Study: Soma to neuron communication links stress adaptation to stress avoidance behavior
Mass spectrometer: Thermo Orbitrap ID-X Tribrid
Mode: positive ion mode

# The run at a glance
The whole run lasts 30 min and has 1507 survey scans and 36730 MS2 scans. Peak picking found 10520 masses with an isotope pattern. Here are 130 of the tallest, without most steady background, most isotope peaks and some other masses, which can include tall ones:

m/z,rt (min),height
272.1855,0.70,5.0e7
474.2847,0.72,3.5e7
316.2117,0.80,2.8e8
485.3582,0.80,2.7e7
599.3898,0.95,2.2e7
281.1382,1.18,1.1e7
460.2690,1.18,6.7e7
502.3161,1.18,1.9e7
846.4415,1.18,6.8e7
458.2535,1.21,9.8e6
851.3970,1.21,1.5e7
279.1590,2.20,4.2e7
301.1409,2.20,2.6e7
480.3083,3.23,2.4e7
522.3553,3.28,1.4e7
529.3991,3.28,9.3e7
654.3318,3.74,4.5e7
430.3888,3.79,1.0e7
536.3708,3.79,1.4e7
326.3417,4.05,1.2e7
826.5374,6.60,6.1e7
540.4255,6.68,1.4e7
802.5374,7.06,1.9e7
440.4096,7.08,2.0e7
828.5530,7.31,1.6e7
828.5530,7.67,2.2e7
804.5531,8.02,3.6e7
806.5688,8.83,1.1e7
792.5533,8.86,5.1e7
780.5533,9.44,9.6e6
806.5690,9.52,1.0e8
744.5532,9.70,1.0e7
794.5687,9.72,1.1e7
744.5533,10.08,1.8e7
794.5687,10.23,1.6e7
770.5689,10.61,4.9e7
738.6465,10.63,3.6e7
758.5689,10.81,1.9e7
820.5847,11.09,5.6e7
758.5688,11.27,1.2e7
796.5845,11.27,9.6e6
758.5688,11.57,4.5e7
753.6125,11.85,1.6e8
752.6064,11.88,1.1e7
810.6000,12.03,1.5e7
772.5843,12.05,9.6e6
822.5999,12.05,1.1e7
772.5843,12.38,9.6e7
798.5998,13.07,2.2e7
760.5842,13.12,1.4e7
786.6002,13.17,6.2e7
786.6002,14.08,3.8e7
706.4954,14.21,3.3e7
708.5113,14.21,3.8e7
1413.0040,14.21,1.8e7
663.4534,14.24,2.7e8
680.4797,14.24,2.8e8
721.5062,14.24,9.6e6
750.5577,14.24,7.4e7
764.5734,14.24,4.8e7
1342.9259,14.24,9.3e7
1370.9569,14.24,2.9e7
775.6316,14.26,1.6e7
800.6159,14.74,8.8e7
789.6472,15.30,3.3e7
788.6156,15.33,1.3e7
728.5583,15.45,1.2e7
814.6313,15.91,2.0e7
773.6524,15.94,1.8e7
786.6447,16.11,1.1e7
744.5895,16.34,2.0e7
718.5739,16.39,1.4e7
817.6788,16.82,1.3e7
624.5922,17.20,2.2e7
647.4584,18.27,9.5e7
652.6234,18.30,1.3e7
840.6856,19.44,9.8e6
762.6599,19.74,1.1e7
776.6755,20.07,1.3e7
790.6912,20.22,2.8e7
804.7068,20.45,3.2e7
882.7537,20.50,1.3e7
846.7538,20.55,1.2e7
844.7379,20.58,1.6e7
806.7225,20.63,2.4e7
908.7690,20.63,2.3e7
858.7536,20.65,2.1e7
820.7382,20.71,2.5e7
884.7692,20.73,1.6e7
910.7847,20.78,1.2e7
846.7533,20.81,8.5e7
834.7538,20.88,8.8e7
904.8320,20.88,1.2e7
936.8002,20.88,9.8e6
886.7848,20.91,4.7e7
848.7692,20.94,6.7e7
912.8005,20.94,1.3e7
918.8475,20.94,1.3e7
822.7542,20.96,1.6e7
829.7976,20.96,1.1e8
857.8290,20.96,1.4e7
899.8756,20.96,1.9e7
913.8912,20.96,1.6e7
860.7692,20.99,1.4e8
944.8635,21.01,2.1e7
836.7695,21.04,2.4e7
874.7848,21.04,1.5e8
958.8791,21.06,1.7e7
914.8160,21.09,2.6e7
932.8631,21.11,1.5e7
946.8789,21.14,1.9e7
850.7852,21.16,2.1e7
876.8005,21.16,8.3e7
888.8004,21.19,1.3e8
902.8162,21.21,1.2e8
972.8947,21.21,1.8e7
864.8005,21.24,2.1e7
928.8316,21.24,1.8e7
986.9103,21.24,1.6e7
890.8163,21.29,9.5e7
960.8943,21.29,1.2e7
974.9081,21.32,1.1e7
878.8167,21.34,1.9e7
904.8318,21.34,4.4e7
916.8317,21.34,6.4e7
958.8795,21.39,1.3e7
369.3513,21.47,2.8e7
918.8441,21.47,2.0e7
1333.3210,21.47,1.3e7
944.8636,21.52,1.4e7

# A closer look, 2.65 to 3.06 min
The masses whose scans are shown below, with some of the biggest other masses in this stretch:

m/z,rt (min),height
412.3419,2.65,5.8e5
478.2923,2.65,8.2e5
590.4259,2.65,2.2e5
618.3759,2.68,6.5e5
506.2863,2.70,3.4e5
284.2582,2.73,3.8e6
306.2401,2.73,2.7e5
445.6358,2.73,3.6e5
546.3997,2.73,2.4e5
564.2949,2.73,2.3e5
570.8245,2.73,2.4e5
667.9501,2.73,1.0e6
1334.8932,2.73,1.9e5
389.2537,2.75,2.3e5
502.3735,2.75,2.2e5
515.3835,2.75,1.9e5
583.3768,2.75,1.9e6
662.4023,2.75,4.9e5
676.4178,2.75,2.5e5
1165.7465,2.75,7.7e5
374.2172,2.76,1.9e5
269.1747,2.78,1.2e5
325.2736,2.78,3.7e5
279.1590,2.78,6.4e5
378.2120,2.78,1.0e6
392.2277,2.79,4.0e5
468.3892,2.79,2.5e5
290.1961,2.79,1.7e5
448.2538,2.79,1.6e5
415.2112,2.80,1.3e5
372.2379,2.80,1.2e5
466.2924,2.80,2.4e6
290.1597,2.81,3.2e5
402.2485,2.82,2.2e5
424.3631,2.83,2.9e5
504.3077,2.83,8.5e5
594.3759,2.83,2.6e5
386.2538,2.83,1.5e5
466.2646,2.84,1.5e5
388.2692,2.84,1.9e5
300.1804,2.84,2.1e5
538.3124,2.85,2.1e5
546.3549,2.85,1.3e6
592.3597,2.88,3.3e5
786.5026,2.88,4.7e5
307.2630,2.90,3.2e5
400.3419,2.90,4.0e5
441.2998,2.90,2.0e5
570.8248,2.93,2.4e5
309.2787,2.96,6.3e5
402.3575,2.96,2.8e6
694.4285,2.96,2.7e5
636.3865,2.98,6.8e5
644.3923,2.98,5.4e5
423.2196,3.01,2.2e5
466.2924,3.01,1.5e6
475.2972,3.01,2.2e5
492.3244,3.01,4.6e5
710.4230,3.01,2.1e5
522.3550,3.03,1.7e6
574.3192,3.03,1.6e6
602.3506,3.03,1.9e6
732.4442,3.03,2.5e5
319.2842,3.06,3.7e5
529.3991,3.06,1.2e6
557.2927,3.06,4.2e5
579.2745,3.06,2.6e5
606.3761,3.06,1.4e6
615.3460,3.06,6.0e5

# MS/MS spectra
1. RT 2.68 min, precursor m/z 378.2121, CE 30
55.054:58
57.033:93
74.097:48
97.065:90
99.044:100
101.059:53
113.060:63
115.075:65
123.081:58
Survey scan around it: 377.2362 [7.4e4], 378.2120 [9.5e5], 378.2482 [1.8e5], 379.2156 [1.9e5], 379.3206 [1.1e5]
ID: Ion formula C17H32NO8+; adduct and structure open.
Peak assignments: 55.054: C4H7+ | 57.033: C3H5O+ | 97.065: C6H9O+ | 99.044: C5H7O2+ | 101.059: C5H9O2+ | 113.060: C6H9O2+ | 115.075: C6H11O2+ | 123.081: C8H11O+

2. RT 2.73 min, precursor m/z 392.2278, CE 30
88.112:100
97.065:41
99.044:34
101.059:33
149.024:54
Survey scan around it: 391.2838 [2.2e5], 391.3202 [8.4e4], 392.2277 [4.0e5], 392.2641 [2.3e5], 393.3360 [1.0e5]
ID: Best ion formula, uncertain: C18H34NO8+.
Peak assignments: 88.112: C5H14N+ | 97.065: C6H9O+ | 99.044: C5H7O2+ | 101.059: C5H9O2+ | 149.024: C8H5O3+

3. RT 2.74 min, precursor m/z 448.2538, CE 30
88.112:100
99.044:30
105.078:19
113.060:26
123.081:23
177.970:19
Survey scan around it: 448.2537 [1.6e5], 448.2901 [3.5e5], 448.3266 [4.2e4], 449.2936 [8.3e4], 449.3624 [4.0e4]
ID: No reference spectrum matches. Formula: undetermined. Low-mass fragments fit 113.060 C6H9O2+, 99.044 C5H7O2+, 88.112 C5H14N+. The spectrum may be mixed.

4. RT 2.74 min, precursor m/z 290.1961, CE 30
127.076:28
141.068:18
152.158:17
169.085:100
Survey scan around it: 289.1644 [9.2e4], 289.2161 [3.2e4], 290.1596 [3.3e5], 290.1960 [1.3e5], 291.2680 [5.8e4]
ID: Best ion formula, uncertain: C14H28NO5+. Much of the strong signal is not assigned to this ion. The spectrum may be mixed.

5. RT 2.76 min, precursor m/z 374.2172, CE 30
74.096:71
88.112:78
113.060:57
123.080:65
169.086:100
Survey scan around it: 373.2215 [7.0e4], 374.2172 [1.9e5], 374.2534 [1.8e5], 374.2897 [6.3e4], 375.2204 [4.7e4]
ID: Best ion formula, uncertain: C18H32NO7+. A better scan would help confirm this. The spectrum may be mixed.
Peak assignments: 74.096: C4H12N+ | 88.112: C5H14N+ | 113.060: C6H9O2+ | 123.080: C8H11O+ | 169.086: C9H13O3+

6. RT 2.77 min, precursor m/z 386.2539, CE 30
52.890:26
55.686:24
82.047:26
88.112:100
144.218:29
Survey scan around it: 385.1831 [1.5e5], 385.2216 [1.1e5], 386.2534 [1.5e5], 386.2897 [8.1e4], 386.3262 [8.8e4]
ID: Best ion formula, uncertain: C20H36NO6+. A better scan would help confirm this. Much of the strong signal is not assigned to this ion. The spectrum may be mixed.

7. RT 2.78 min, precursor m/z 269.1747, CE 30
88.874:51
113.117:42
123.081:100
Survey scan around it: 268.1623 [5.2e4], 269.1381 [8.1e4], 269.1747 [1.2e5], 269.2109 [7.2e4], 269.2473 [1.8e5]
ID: Best ion formula, uncertain: C15H25O4+. The spectrum may be mixed.
Peak assignments: 123.081: C8H11O+

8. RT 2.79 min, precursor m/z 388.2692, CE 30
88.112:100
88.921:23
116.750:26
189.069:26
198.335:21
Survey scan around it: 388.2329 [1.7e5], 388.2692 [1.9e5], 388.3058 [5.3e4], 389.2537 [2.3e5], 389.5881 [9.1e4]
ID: Best ion formula, uncertain: C20H38NO6+. A better scan would help confirm this. The spectrum may be mixed.
Peak assignments: 88.112: C5H14N+

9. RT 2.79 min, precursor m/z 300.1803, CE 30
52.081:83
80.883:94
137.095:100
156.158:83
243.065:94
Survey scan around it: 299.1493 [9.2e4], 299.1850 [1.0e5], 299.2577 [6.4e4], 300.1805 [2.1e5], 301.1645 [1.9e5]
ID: Best ion formula, uncertain: C15H26NO5+. A better scan would help confirm this. Much of the strong signal is not assigned to this ion.

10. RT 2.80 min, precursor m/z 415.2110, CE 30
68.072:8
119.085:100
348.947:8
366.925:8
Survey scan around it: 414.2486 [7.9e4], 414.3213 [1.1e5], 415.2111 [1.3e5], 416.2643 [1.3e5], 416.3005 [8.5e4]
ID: Best ion formula, uncertain: C24H31O6+. The spectrum may be mixed.
Peak assignments: 119.085: C9H11+
Candidates, with the chance of each: Schizandrin, COc1cc2c(c(OC)c1OC)-c1c(cc(OC)c(OC)c1OC)CC(C)(O)C(C)C2 as [M+H-H2O]+, p=0.26 | Dimethyldibenzylidene sorbitol, Cc1ccc(C2OC3COC(c4ccc(C)c(C)c4)OC3C(C(O)CO)O2)cc1C as [M+H]+, p=0.04 | none of these, p=0.70

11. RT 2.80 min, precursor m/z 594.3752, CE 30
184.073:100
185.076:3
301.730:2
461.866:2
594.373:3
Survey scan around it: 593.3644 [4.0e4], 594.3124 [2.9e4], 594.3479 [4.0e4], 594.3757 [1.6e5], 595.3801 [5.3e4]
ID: Tentatively the lipid PC 21:1;O (C29H56NO9P, [M+H]+). A better scan would help confirm this.
Peak assignments: 184.073: C5H15NO4P+ | 594.373: precursor

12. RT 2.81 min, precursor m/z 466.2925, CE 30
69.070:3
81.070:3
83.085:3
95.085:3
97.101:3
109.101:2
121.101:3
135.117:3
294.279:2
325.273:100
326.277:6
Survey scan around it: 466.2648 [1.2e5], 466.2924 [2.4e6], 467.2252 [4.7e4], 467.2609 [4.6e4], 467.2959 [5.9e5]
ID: Fragments are those of a lysophosphatidylethanolamine. Mass fits LPE 17:1, C22H44NO7P, as [M+H]+.
Peak assignments: 325.273: C20H37O3+

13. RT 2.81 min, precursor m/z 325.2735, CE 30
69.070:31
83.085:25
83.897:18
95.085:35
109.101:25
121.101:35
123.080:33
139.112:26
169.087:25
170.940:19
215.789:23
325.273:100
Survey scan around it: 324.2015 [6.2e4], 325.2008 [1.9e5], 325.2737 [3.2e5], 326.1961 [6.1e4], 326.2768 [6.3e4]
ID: Appears at about the same time as scan 12, whose fragments include this mass, so it may be a piece formed before the scan. Going by this scan only: Best ion formula, uncertain: C20H37O3+. The spectrum may be mixed.
Peak assignments: 69.070: C5H9+ | 83.085: C6H11+ | 95.085: C7H11+ | 109.101: C8H13+ | 121.101: C9H13+ | 123.080: C8H11O+ | 139.112: C9H15O+ | 325.273: precursor

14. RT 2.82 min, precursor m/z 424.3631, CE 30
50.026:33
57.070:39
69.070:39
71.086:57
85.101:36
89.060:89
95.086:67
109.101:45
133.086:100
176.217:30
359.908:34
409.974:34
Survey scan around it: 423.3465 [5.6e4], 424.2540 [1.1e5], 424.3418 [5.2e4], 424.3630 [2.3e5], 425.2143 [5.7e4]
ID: Tentatively Laureth-5, CCCCCCCCCCCCOCCOCCOCCOCCOCCO or a related isomer (C22H46O6, [M+NH4]+). Likely class: Organooxygen compounds. The spectrum may be mixed.
Peak assignments: 57.070: C4H9+ | 69.070: C5H9+ | 71.086: C5H11+ | 85.101: C6H13+ | 95.086: C7H11+ | 109.101: C8H13+

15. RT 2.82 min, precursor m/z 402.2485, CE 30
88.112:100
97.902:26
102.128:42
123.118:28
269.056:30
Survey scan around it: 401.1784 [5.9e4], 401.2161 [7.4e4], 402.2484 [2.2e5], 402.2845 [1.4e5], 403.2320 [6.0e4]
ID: Best ion formula, uncertain: C20H36NO7+. Another ion of the same compound would help confirm this. The spectrum may be mixed.
Peak assignments: 88.112: C5H14N+ | 102.128: C6H16N+ | 123.118: C9H15+

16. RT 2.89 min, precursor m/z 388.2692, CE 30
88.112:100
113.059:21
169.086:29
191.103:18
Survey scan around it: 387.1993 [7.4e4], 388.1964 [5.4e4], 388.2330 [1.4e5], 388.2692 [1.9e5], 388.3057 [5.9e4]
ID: Best ion formula, uncertain: C20H38NO6+. The spectrum may be mixed.
Peak assignments: 88.112: C5H14N+ | 113.059: C6H9O2+ | 169.086: C9H13O3+

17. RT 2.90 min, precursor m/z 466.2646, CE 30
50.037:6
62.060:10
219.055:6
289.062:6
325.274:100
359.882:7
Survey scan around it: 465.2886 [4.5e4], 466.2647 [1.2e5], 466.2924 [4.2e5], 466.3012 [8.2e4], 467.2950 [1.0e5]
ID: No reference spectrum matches. Candidate ion formulas, none certain: C21H40NO10+, score 0.51. Low-mass fragments fit 62.060 C2H8NO+. The spectrum may be mixed.

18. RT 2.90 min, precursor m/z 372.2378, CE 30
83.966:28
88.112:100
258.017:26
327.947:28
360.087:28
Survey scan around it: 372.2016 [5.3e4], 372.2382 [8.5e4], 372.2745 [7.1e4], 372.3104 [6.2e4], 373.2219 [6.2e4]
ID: Best ion formula, uncertain: C19H34NO6+. Another ion of the same compound would help confirm this. Much of the strong signal is not assigned to this ion. The spectrum may be mixed.

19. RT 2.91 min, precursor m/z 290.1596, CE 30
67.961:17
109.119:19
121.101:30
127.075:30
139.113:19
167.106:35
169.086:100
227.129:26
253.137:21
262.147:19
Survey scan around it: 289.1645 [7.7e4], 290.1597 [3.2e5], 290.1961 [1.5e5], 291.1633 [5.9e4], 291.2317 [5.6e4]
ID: Likely formula C13H20O6 ([M+NH4]+, ion C13H24NO6+). A better scan would help confirm this.
Peak assignments: 121.101: C9H13+ | 127.075: C7H11O2+ | 167.106: C10H15O2+ | 169.086: C9H13O3+
Candidates for C13H20O6 [M+NH4]+, with the chance of each: 6,8-dioxotridecanedioic acid, O=C(O)CCCCC(=O)CC(=O)CCCCC(=O)O, p=0.04 | CCC1CC(=O)OC(C)CC(=O)OC(C)CC(=O)O1, p=0.03 | CC(C)(CC(=O)CC(=O)CC(C)(C)C(=O)O)C(=O)O (in silico), p=0.03 | none of these, p=0.90

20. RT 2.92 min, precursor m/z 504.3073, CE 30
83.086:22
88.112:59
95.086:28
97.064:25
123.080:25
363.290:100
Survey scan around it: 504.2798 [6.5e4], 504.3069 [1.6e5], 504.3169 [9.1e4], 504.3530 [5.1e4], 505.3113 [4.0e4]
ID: Best ion formula, uncertain: C25H47NO7P+. The spectrum may be mixed.
Peak assignments: 83.086: C6H11+ | 88.112: C5H14N+ | 95.086: C7H11+ | 97.064: C6H9O+ | 123.080: C8H11O+

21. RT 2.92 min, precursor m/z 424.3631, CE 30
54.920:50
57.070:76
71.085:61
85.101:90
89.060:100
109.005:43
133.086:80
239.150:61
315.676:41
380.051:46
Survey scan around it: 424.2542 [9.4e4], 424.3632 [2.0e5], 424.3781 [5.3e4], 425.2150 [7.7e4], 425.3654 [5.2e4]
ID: Tentatively Laureth-5, CCCCCCCCCCCCOCCOCCOCCOCCOCCO or a related isomer (C22H46O6, [M+NH4]+). Likely class: Organooxygen compounds. The spectrum may be mixed.
Peak assignments: 57.070: C4H9+ | 71.085: C5H11+ | 85.101: C6H13+

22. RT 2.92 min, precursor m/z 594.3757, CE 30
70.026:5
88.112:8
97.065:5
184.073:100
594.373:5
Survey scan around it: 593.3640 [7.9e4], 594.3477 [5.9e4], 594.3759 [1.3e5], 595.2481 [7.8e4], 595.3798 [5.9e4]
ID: Tentatively the lipid PC 21:1;O (C29H56NO9P, [M+H]+).
Peak assignments: 88.112: C5H14N+ | 97.065: C6H9O+ | 184.073: C5H15NO4P+ | 594.373: precursor

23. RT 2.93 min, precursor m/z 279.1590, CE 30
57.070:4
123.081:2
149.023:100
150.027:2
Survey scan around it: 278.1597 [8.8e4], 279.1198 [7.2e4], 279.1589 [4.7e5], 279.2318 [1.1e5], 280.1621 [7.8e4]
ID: Likely formula C16H22O4 ([M+H]+, ion C16H23O4+). Likely class: Benzene and substituted derivatives.
Peak assignments: 149.023: C8H5O3+

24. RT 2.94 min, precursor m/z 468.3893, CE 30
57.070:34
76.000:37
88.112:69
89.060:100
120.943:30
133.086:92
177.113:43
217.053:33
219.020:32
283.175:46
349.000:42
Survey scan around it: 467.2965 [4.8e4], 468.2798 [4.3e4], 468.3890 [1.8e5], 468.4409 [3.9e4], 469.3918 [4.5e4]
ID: Best ion formula, uncertain: C24H54NO7+. A better scan would help confirm this. The spectrum may be mixed.
Peak assignments: 57.070: C4H9+ | 283.175: C12H27O7+

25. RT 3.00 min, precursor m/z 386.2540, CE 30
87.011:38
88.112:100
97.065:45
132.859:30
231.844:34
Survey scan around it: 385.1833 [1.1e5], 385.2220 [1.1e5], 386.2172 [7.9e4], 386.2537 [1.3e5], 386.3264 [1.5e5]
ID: Best ion formula, uncertain: C20H36NO6+. A better scan would help confirm this. The spectrum may be mixed.
Peak assignments: 88.112: C5H14N+ | 97.065: C6H9O+

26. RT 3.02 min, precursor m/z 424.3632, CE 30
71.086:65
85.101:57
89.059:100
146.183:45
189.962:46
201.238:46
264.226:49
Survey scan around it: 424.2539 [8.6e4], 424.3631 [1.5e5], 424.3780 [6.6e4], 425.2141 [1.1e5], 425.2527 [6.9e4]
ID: Tentatively Laureth-5, CCCCCCCCCCCCOCCOCCOCCOCCOCCO or a related isomer (C22H46O6, [M+NH4]+). The spectrum may be mixed.
Peak assignments: 71.086: C5H11+ | 85.101: C6H13+

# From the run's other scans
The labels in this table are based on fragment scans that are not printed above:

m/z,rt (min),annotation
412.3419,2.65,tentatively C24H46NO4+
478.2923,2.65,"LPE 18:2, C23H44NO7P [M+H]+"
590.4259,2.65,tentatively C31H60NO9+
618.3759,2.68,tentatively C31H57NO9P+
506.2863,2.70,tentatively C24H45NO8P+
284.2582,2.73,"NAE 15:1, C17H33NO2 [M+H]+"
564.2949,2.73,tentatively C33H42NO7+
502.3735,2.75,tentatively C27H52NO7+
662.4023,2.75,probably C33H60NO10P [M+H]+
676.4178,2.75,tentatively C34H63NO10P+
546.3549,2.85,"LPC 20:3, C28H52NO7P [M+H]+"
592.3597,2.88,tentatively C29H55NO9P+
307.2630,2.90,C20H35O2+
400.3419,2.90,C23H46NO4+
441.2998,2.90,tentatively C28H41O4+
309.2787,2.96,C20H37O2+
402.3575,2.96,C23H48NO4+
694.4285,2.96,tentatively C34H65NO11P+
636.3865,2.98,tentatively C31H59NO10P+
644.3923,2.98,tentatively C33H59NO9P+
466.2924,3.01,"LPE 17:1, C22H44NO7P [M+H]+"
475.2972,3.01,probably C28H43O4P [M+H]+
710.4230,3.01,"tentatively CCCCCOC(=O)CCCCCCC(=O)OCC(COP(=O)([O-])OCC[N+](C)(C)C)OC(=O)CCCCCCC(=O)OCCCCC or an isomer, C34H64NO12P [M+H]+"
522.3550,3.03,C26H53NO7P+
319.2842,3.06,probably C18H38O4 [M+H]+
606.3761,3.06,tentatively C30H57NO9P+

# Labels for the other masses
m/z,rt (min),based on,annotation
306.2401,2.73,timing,probably [M+Na]+ of the molecule that gives 284.2582 (NAE 15:1)
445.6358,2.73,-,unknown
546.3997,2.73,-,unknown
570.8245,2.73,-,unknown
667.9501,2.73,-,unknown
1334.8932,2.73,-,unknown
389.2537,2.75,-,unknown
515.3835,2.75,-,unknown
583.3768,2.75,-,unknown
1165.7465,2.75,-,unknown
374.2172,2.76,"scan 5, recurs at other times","tentatively C18H32NO7+ (the spectrum may be mixed) (perhaps background, or a peak's tail)"
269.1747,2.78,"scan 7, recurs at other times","tentatively C15H25O4+ (the spectrum may be mixed) (perhaps background, or a peak's tail)"
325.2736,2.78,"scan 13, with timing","C20H37O3+, probably an in-source fragment of the molecule that gives 466.2924 (LPE 17:1)"
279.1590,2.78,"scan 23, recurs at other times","probably C16H22O4 [M+H]+ (perhaps background, or a peak's tail)"
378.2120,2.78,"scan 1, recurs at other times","C17H32NO8+ (perhaps background, or a peak's tail)"
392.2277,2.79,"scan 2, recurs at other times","tentatively C18H34NO8+ (perhaps background, or a peak's tail)"
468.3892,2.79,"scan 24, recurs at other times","tentatively C24H54NO7+ (the spectrum may be mixed) (perhaps background, or a peak's tail)"
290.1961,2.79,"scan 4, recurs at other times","tentatively C14H28NO5+ (the spectrum may be mixed) (perhaps background, or a peak's tail)"
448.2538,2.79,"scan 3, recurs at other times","unknown (perhaps background, or a peak's tail)"
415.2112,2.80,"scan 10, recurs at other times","tentatively C24H31O6+ (the spectrum may be mixed) (perhaps background, or a peak's tail)"
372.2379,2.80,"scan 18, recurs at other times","tentatively C19H34NO6+ (the spectrum may be mixed) (perhaps background, or a peak's tail)"
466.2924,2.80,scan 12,"LPE 17:1, C22H44NO7P [M+H]+"
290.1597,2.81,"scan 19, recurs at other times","probably C13H20O6 [M+NH4]+ (perhaps background, or a peak's tail)"
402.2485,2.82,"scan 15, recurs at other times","tentatively C20H36NO7+ (the spectrum may be mixed) (perhaps background, or a peak's tail)"
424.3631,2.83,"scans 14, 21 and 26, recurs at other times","tentatively Laureth-5 or an isomer, C22H46O6 [M+NH4]+ (the spectrum may be mixed), usually a lab contaminant (perhaps background, or a peak's tail)"
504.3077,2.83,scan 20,tentatively C25H47NO7P+ (the spectrum may be mixed)
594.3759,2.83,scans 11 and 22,"tentatively PC 21:1;O, C29H56NO9P [M+H]+"
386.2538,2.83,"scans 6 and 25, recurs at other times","tentatively C20H36NO6+ (the spectrum may be mixed) (perhaps background, or a peak's tail)"
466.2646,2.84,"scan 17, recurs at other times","unknown (perhaps background, or a peak's tail)"
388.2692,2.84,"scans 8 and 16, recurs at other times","tentatively C20H38NO6+ (the spectrum may be mixed) (perhaps background, or a peak's tail)"
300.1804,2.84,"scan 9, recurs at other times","tentatively C15H26NO5+ (the spectrum may be mixed) (perhaps background, or a peak's tail)"
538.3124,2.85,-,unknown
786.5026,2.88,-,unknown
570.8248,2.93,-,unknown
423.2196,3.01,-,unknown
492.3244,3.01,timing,probably [M+NH4]+ of the molecule that gives 475.2972 (C28H43O4P)
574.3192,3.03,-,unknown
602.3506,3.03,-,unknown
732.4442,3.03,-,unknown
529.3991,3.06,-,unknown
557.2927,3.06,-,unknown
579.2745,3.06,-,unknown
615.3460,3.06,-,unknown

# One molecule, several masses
- At 2.73 min, 2 masses probably come from one molecule, NAE 15:1 (C17H33NO2): 284.2582 [M+H]+ and 306.2401 [M+Na]+.
- At 2.80 min, 2 masses probably come from one molecule, LPE 17:1 (C22H44NO7P): 466.2924 [M+H]+ and 325.2736 fragment.
- At 3.01 min, 2 masses probably come from one molecule, C28H43O4P: 475.2972 [M+H]+ and 492.3244 [M+NH4]+.